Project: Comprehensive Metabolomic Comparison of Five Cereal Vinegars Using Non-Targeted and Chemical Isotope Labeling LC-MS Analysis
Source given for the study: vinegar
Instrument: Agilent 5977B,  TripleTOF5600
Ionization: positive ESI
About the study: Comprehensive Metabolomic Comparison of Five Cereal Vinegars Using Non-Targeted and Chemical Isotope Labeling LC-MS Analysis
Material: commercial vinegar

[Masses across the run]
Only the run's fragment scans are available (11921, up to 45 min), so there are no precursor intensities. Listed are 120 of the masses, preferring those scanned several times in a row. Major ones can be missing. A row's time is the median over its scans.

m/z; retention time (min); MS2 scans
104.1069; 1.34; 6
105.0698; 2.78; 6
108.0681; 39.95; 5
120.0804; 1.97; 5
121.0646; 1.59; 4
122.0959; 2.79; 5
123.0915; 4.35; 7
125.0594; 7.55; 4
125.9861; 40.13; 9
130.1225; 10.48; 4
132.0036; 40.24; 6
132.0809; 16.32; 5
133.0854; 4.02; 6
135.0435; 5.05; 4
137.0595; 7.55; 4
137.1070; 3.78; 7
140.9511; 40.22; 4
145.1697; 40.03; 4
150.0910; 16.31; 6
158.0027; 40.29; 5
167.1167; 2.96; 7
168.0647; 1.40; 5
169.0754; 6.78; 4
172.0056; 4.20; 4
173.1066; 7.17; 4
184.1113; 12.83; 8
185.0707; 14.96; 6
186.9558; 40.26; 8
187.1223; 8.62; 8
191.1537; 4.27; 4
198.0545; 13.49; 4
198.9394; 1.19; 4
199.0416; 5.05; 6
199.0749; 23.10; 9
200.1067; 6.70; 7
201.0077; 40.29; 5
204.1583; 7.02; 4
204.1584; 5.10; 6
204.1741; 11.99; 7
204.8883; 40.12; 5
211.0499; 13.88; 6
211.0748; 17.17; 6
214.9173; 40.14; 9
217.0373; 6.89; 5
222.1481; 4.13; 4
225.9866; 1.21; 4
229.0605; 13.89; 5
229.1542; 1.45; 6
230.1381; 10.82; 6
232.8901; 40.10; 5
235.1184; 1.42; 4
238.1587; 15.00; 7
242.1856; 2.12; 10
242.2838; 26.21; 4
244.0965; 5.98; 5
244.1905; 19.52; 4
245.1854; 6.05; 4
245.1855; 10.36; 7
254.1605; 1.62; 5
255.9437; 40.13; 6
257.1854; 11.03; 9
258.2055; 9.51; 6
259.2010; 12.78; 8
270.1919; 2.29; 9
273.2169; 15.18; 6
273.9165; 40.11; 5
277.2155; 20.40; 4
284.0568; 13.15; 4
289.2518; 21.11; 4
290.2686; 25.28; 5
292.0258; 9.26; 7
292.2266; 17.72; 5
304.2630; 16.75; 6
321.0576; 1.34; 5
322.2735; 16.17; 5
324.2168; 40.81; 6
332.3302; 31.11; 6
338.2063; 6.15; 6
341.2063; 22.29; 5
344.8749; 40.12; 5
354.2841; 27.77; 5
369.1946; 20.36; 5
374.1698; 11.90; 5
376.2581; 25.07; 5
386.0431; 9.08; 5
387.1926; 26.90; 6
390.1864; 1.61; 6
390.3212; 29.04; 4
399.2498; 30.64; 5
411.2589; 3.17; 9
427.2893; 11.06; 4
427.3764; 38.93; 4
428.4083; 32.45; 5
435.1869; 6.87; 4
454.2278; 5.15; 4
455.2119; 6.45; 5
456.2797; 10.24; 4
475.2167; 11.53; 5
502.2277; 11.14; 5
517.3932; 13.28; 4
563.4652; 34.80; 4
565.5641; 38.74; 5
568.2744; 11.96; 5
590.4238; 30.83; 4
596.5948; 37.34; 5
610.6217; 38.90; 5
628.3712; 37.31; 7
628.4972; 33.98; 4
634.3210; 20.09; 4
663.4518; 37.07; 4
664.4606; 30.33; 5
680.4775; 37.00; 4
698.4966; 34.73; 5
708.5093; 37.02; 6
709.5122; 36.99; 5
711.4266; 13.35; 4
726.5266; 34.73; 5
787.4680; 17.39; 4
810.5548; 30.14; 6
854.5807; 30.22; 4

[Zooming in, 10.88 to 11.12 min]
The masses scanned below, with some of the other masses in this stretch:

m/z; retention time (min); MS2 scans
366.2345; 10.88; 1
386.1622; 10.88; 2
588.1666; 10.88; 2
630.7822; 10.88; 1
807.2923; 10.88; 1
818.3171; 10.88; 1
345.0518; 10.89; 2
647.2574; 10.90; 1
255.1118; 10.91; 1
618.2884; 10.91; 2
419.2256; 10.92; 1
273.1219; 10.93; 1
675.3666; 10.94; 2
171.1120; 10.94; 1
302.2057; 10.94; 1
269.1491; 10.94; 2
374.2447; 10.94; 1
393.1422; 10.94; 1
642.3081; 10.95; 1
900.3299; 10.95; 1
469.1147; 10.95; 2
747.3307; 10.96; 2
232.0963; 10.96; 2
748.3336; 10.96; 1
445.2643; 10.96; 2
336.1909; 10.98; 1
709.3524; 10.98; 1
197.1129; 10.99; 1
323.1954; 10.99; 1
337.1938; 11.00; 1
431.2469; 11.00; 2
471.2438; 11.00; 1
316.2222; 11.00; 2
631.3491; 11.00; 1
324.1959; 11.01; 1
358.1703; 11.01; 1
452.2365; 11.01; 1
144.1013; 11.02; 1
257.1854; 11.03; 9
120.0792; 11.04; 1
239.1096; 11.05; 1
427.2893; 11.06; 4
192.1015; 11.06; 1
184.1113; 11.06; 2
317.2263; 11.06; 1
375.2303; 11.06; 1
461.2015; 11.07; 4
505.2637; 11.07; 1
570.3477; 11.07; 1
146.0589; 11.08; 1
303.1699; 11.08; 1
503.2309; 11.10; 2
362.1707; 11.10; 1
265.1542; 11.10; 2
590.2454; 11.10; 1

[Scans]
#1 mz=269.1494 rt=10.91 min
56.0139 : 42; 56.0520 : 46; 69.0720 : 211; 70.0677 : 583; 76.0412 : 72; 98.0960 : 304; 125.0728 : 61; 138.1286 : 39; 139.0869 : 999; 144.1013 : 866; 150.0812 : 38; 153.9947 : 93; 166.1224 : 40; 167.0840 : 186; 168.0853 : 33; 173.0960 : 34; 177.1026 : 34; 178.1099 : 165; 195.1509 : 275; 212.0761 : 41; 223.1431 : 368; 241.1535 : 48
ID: C13H21N2O4+; most likely C13H20N2O4 as [M+H]+. No structure assigned. (p = 0.97). Likely class: Carboxylic acids and derivatives.
Fragment ions: 56.0139: C2H2NO+ | 98.0960: C6H12N+ | 139.0869: C7H11N2O+ | 144.1013: C7H14NO2+ | 178.1099: C10H14N2O+• | 223.1431: C12H19N2O2+ | 241.1535: C12H21N2O3+

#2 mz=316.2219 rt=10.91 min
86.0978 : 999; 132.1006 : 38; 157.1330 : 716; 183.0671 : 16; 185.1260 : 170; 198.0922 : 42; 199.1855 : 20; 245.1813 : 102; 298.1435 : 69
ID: Best ion formula, uncertain: C15H30N3O4+. This scan alone may not settle the call.

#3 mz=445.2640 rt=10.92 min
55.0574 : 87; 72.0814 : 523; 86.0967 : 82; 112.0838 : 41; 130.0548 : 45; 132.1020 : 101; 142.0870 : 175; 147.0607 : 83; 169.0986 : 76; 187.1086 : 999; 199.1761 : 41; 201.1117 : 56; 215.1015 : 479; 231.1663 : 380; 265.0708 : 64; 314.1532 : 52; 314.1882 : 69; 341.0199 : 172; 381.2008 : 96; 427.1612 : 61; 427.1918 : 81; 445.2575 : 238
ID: C20H37N4O7+; most likely C20H36N4O7 as [M+H]+. No structure assigned. (p = 0.95). Likely class: Polypeptides.
Fragment ions: 72.0814: C4H10N+ | 86.0967: C5H12N+ | 132.1020: C6H14NO2+ | 142.0870: C7H12NO2+ | 187.1086: C8H15N2O3+ | 201.1117: C10H17O4+ | 215.1015: C9H15N2O4+ | 314.1882: C18H24N3O2+ | 381.2008: C19H29N2O6+

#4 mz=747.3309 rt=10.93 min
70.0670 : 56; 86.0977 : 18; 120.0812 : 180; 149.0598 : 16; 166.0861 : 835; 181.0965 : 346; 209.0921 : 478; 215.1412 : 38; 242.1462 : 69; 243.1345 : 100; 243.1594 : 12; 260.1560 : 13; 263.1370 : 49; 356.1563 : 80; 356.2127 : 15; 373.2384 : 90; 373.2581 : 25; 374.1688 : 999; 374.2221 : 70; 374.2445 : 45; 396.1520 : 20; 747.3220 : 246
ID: Best ion formula, uncertain: C38H47N6O10+. This scan alone may not settle the call. (p = 0.70).
Fragment ions: 120.0812: C8H10N+ | 166.0861: C9H12NO2+ | 181.0965: C9H13N2O2+ | 209.0921: C10H13N2O3+ | 242.1462: C6H20N5O5+ | 374.2445: C21H32N3O3+

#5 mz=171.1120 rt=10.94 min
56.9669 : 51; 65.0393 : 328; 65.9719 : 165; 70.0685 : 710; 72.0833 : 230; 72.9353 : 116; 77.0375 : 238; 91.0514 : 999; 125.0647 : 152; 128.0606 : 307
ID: Ion formula C8H15N2O2+; adduct and structure open. Some main peaks are unassigned, so the spectrum may be mixed.

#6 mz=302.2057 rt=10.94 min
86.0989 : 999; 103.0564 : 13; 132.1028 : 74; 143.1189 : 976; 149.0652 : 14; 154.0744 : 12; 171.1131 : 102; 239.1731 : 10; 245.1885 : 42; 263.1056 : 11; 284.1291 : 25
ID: Best ion formula, uncertain: C14H28N3O4+. The call may need more than this one scan. (p = 0.56).
Fragment ions: 132.1028: C6H14NO2+ | 143.1189: C7H15N2O+ | 171.1131: C8H15N2O2+

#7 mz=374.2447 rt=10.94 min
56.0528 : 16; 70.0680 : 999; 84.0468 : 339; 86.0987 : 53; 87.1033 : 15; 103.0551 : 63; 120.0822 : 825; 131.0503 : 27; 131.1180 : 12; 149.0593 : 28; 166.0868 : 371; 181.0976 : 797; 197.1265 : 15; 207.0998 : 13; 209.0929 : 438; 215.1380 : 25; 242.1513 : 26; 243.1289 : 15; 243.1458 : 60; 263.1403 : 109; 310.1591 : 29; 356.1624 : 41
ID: Best ion formula, uncertain: C17H33N4O5+. The selected precursor is its M+1 isotope peak.

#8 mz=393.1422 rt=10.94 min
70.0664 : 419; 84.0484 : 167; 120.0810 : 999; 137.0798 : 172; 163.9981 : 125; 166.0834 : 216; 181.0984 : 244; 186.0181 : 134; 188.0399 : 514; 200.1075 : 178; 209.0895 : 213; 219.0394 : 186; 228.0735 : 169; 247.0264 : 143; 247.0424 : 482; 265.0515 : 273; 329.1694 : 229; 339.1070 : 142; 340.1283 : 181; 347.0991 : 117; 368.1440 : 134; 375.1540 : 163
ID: Small ions: 120.0810 C8H10N+. Commonly read as 120.0810 (phenylalanine immonium), though other structures fit.

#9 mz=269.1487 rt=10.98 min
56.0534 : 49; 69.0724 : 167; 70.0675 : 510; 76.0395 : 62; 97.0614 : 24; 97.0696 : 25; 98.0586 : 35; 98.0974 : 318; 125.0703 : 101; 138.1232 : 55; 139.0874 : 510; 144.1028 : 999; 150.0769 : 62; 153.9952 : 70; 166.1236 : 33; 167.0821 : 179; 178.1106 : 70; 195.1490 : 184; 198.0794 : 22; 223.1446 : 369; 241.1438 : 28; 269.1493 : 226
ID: Ion formula C13H21N2O4+; adduct and structure open. (p = 0.99). Likely class: Carboxylic acids and derivatives.
Fragment ions: 76.0395: C2H6NO2+ | 98.0974: C6H12N+ | 125.0703: C6H9N2O+ | 139.0874: C7H11N2O+ | 144.1028: C7H14NO2+ | 150.0769: C5H12NO4+ | 167.0821: C8H11N2O2+ | 195.1490: C11H19N2O+ | 223.1446: C12H19N2O2+ | 269.1493: C13H21N2O4+ precursor

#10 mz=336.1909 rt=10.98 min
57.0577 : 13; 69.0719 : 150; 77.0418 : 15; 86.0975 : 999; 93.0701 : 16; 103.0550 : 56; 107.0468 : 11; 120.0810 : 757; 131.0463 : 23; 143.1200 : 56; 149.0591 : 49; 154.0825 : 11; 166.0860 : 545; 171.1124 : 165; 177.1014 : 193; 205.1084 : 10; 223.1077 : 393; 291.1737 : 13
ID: [M+H]+ of C17H25N3O4; a weak lead is Ile-Gly-Phe, CCC(C)C(N)C(=O)NCC(=O)NC(Cc1ccccc1)C(=O)O or something close to it. (p = 0.59). Likely class: Polypeptides.
Fragment ions: 86.0975: C5H12N+ | 103.0550: C8H7+ | 120.0810: C8H10N+ | 149.0591: C9H9O2+ | 166.0860: C9H12NO2+ | 171.1124: C8H15N2O2+ | 177.1014: C10H13N2O+ | 223.1077: C11H15N2O3+

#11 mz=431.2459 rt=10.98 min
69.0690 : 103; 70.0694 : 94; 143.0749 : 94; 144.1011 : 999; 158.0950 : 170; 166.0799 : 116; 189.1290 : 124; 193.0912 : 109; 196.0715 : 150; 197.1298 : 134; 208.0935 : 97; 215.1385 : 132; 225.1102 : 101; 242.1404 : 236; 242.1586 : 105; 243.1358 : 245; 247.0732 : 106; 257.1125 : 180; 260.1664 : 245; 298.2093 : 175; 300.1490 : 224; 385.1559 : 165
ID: Small ions: 69.0690 C5H9+.

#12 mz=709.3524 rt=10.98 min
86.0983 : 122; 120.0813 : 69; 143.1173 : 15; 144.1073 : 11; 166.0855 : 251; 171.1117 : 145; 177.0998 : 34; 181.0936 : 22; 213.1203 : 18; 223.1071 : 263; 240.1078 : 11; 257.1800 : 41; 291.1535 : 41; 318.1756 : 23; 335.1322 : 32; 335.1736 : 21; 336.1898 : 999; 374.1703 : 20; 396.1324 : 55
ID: Small ions: 120.0813 C8H10N+.

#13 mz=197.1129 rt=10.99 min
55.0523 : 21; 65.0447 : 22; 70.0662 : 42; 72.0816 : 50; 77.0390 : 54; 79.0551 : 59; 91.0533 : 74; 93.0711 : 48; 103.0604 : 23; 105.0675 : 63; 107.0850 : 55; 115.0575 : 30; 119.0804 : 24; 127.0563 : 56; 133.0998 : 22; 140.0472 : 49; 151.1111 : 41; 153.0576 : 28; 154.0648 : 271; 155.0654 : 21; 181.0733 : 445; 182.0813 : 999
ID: Small ions: 79.0551 C6H7+, 77.0390 C6H5+.

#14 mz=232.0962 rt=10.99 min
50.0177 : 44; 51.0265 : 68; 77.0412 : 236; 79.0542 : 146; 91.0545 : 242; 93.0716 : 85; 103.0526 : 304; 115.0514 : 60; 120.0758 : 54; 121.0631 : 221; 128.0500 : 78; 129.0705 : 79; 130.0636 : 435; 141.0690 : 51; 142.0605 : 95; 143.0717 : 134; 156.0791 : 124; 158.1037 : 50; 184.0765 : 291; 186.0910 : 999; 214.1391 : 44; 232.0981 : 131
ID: C13H14NO3+; most likely C13H13NO3 as [M+H]+. No structure assigned. (p = 0.88). Likely class: Carboxylic acids and derivatives.
Fragment ions: 79.0542: C6H7+ | 91.0545: C7H7+ | 128.0500: C9H6N+ | 129.0705: C10H9+ | 141.0690: C11H9+ | 184.0765: C12H10NO+ | 186.0910: C12H12NO+ | 232.0981: C13H14NO3+ precursor
Possible structures for C13H13NO3 [M+H]+ (probability): 2-(furan-2-ylamino)-3-phenylpropanoic acid, O=C(O)C(Cc1ccccc1)Nc1ccco1 14% | O=C(O)C(Cc1ccccc1)N1CC=CC1=O (in silico) 14% | 2-(but-3-ynoylamino)-3-phenylpropanoic acid, C#CCC(=O)NC(Cc1ccccc1)C(=O)O 3% | none of these 69%

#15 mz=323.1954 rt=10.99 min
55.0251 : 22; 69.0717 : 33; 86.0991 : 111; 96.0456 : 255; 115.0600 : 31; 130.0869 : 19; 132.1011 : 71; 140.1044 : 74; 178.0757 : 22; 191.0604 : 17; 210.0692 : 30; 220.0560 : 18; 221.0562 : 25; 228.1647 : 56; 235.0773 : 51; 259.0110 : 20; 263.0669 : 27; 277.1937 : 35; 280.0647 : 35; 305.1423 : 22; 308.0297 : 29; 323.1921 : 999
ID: Small ions: 130.0869 C6H12NO2+, 96.0456 C5H6NO+.

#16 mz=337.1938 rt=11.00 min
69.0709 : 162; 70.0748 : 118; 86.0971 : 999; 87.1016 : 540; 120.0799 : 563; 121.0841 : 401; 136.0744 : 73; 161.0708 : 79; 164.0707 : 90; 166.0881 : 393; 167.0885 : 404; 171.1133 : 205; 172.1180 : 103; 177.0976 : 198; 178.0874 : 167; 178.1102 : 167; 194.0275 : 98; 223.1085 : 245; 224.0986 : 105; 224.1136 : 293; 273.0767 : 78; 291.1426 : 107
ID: [M+H]+ of C17H25N3O4; a weak lead is Ile-Gly-Phe, CCC(C)C(N)C(=O)NCC(=O)NC(Cc1ccccc1)C(=O)O or something close to it. (p = 0.52) Likely class: Polypeptides. The selected precursor is its M+1 isotope peak.

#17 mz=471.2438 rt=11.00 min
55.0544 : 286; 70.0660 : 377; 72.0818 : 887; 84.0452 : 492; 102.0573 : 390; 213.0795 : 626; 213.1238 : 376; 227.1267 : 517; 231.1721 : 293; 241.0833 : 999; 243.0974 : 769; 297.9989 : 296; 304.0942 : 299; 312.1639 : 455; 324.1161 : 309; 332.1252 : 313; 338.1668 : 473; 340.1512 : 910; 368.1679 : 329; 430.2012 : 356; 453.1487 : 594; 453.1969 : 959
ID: Small ions: 84.0452 C4H6NO+, 72.0818 C4H10N+, 70.0660 C4H8N+, 55.0544 C4H7+. Commonly read as 84.0452 (glutamate or glutamine fragment), 70.0660 (proline immonium), though other structures fit.

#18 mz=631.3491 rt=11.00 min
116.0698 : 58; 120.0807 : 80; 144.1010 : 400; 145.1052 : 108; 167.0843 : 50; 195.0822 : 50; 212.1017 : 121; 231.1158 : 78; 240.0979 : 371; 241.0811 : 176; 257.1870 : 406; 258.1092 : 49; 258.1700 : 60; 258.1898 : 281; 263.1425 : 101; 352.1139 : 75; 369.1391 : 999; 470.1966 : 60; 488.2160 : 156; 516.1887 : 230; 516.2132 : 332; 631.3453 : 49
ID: Small ions: 120.0807 C8H10N+, 116.0698 C5H10NO2+.

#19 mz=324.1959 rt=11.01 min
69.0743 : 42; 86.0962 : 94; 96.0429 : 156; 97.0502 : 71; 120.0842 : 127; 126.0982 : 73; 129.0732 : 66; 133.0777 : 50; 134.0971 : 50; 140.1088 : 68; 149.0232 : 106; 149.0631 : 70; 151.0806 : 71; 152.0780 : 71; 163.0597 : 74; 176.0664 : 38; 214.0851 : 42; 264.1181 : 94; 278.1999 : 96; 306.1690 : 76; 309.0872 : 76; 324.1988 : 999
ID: Small ions: 134.0971 C9H12N+, 97.0502 C3H5N4+, 86.0962 C5H12N+. Commonly read as 86.0962 (leucine or isoleucine immonium), though other structures fit.

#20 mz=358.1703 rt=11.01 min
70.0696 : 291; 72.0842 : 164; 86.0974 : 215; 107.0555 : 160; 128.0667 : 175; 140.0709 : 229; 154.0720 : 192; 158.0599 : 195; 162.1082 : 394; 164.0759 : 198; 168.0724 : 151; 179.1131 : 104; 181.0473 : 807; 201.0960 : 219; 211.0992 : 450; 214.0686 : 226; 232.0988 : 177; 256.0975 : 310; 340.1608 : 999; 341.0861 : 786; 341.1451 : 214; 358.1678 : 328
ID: Best ion formula, uncertain: C17H25N3NaO4+. Another ion of the same compound would help confirm this.

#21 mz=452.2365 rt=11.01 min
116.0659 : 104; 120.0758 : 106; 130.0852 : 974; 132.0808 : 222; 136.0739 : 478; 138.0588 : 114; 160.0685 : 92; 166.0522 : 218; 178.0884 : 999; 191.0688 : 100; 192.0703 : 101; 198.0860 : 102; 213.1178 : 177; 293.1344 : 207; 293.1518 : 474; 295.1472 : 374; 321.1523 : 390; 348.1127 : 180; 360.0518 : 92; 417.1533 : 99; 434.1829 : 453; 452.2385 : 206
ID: Small ions: 132.0808 C9H10N+.

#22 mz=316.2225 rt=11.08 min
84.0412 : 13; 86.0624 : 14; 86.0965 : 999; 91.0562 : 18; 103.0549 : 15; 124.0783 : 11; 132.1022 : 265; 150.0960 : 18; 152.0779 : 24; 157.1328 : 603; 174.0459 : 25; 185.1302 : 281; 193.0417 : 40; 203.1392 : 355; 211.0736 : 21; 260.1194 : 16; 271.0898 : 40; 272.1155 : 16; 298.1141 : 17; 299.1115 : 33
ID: C15H30N3O4+; most likely C15H29N3O4 as [M+H]+. No structure assigned. (p = 0.99).
Fragment ions: 86.0965: C5H12N+ | 132.1022: C6H14NO2+ | 157.1328: C8H17N2O+ | 203.1392: C9H19N2O3+
Possible structures for C15H29N3O4 [M+H]+ (probability): Leu-Ala-Leu, CC(C)CC(N)C(=O)NC(C)C(=O)NC(CC(C)C)C(=O)O 13% | none of these 87%

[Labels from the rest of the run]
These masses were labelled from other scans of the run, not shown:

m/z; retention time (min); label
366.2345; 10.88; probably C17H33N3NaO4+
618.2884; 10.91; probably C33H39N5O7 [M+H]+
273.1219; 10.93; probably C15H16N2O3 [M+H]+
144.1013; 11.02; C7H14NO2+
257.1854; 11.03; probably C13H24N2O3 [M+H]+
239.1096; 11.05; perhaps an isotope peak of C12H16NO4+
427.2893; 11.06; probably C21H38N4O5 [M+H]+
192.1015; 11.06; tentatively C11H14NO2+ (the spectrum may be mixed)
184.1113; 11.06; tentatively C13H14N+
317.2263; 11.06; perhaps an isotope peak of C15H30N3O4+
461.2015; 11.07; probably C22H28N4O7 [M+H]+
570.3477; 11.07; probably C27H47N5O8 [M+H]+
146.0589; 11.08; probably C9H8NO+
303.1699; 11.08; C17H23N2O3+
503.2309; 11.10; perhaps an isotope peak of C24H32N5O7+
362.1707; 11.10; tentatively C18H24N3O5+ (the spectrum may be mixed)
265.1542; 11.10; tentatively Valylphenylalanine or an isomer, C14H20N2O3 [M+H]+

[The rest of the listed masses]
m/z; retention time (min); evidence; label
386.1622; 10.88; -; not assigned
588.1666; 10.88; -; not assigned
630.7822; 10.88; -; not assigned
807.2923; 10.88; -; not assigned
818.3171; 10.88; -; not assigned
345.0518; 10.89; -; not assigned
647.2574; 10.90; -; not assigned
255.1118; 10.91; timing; probably [M+H-H2O]+ of the molecule that gives 273.1219 (C15H16N2O3)
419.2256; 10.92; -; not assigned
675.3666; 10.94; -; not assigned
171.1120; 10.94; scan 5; probably C8H15N2O2+ (the spectrum may be mixed)
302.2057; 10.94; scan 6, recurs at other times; tentatively C14H28N3O4+ (perhaps background, or a peak's tail)
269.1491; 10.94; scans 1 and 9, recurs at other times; probably C13H20N2O4 [M+H]+ (perhaps background, or a peak's tail)
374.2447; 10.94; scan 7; perhaps an isotope peak of C17H33N4O5+
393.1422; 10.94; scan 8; not assigned
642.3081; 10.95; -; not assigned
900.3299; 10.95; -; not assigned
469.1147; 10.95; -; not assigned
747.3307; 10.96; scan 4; tentatively C38H47N6O10+
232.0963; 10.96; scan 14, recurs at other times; probably C13H13NO3 [M+H]+ (perhaps background, or a peak's tail)
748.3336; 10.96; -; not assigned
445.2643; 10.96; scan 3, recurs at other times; probably C20H36N4O7 [M+H]+ (perhaps background, or a peak's tail)
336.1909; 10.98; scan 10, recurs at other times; tentatively Ile-Gly-Phe or an isomer, C17H25N3O4 [M+H]+ (perhaps background, or a peak's tail)
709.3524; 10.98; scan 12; not assigned
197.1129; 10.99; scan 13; not assigned
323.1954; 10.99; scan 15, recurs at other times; not assigned (perhaps background, or a peak's tail)
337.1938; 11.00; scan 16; perhaps an isotope peak of C17H26N3O4+
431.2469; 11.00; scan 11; not assigned
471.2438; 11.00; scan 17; not assigned
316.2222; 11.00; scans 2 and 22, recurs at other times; probably C15H29N3O4 [M+H]+ (perhaps background, or a peak's tail)
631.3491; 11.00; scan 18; not assigned
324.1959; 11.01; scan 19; not assigned
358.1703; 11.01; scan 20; tentatively C17H25N3NaO4+
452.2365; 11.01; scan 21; not assigned
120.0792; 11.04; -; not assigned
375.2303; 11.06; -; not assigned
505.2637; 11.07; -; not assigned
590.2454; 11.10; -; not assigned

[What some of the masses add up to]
- At 10.93 min, 2 masses probably come from one molecule, C15H16N2O3: 273.1219 [M+H]+ and 255.1118 [M+H-H2O]+.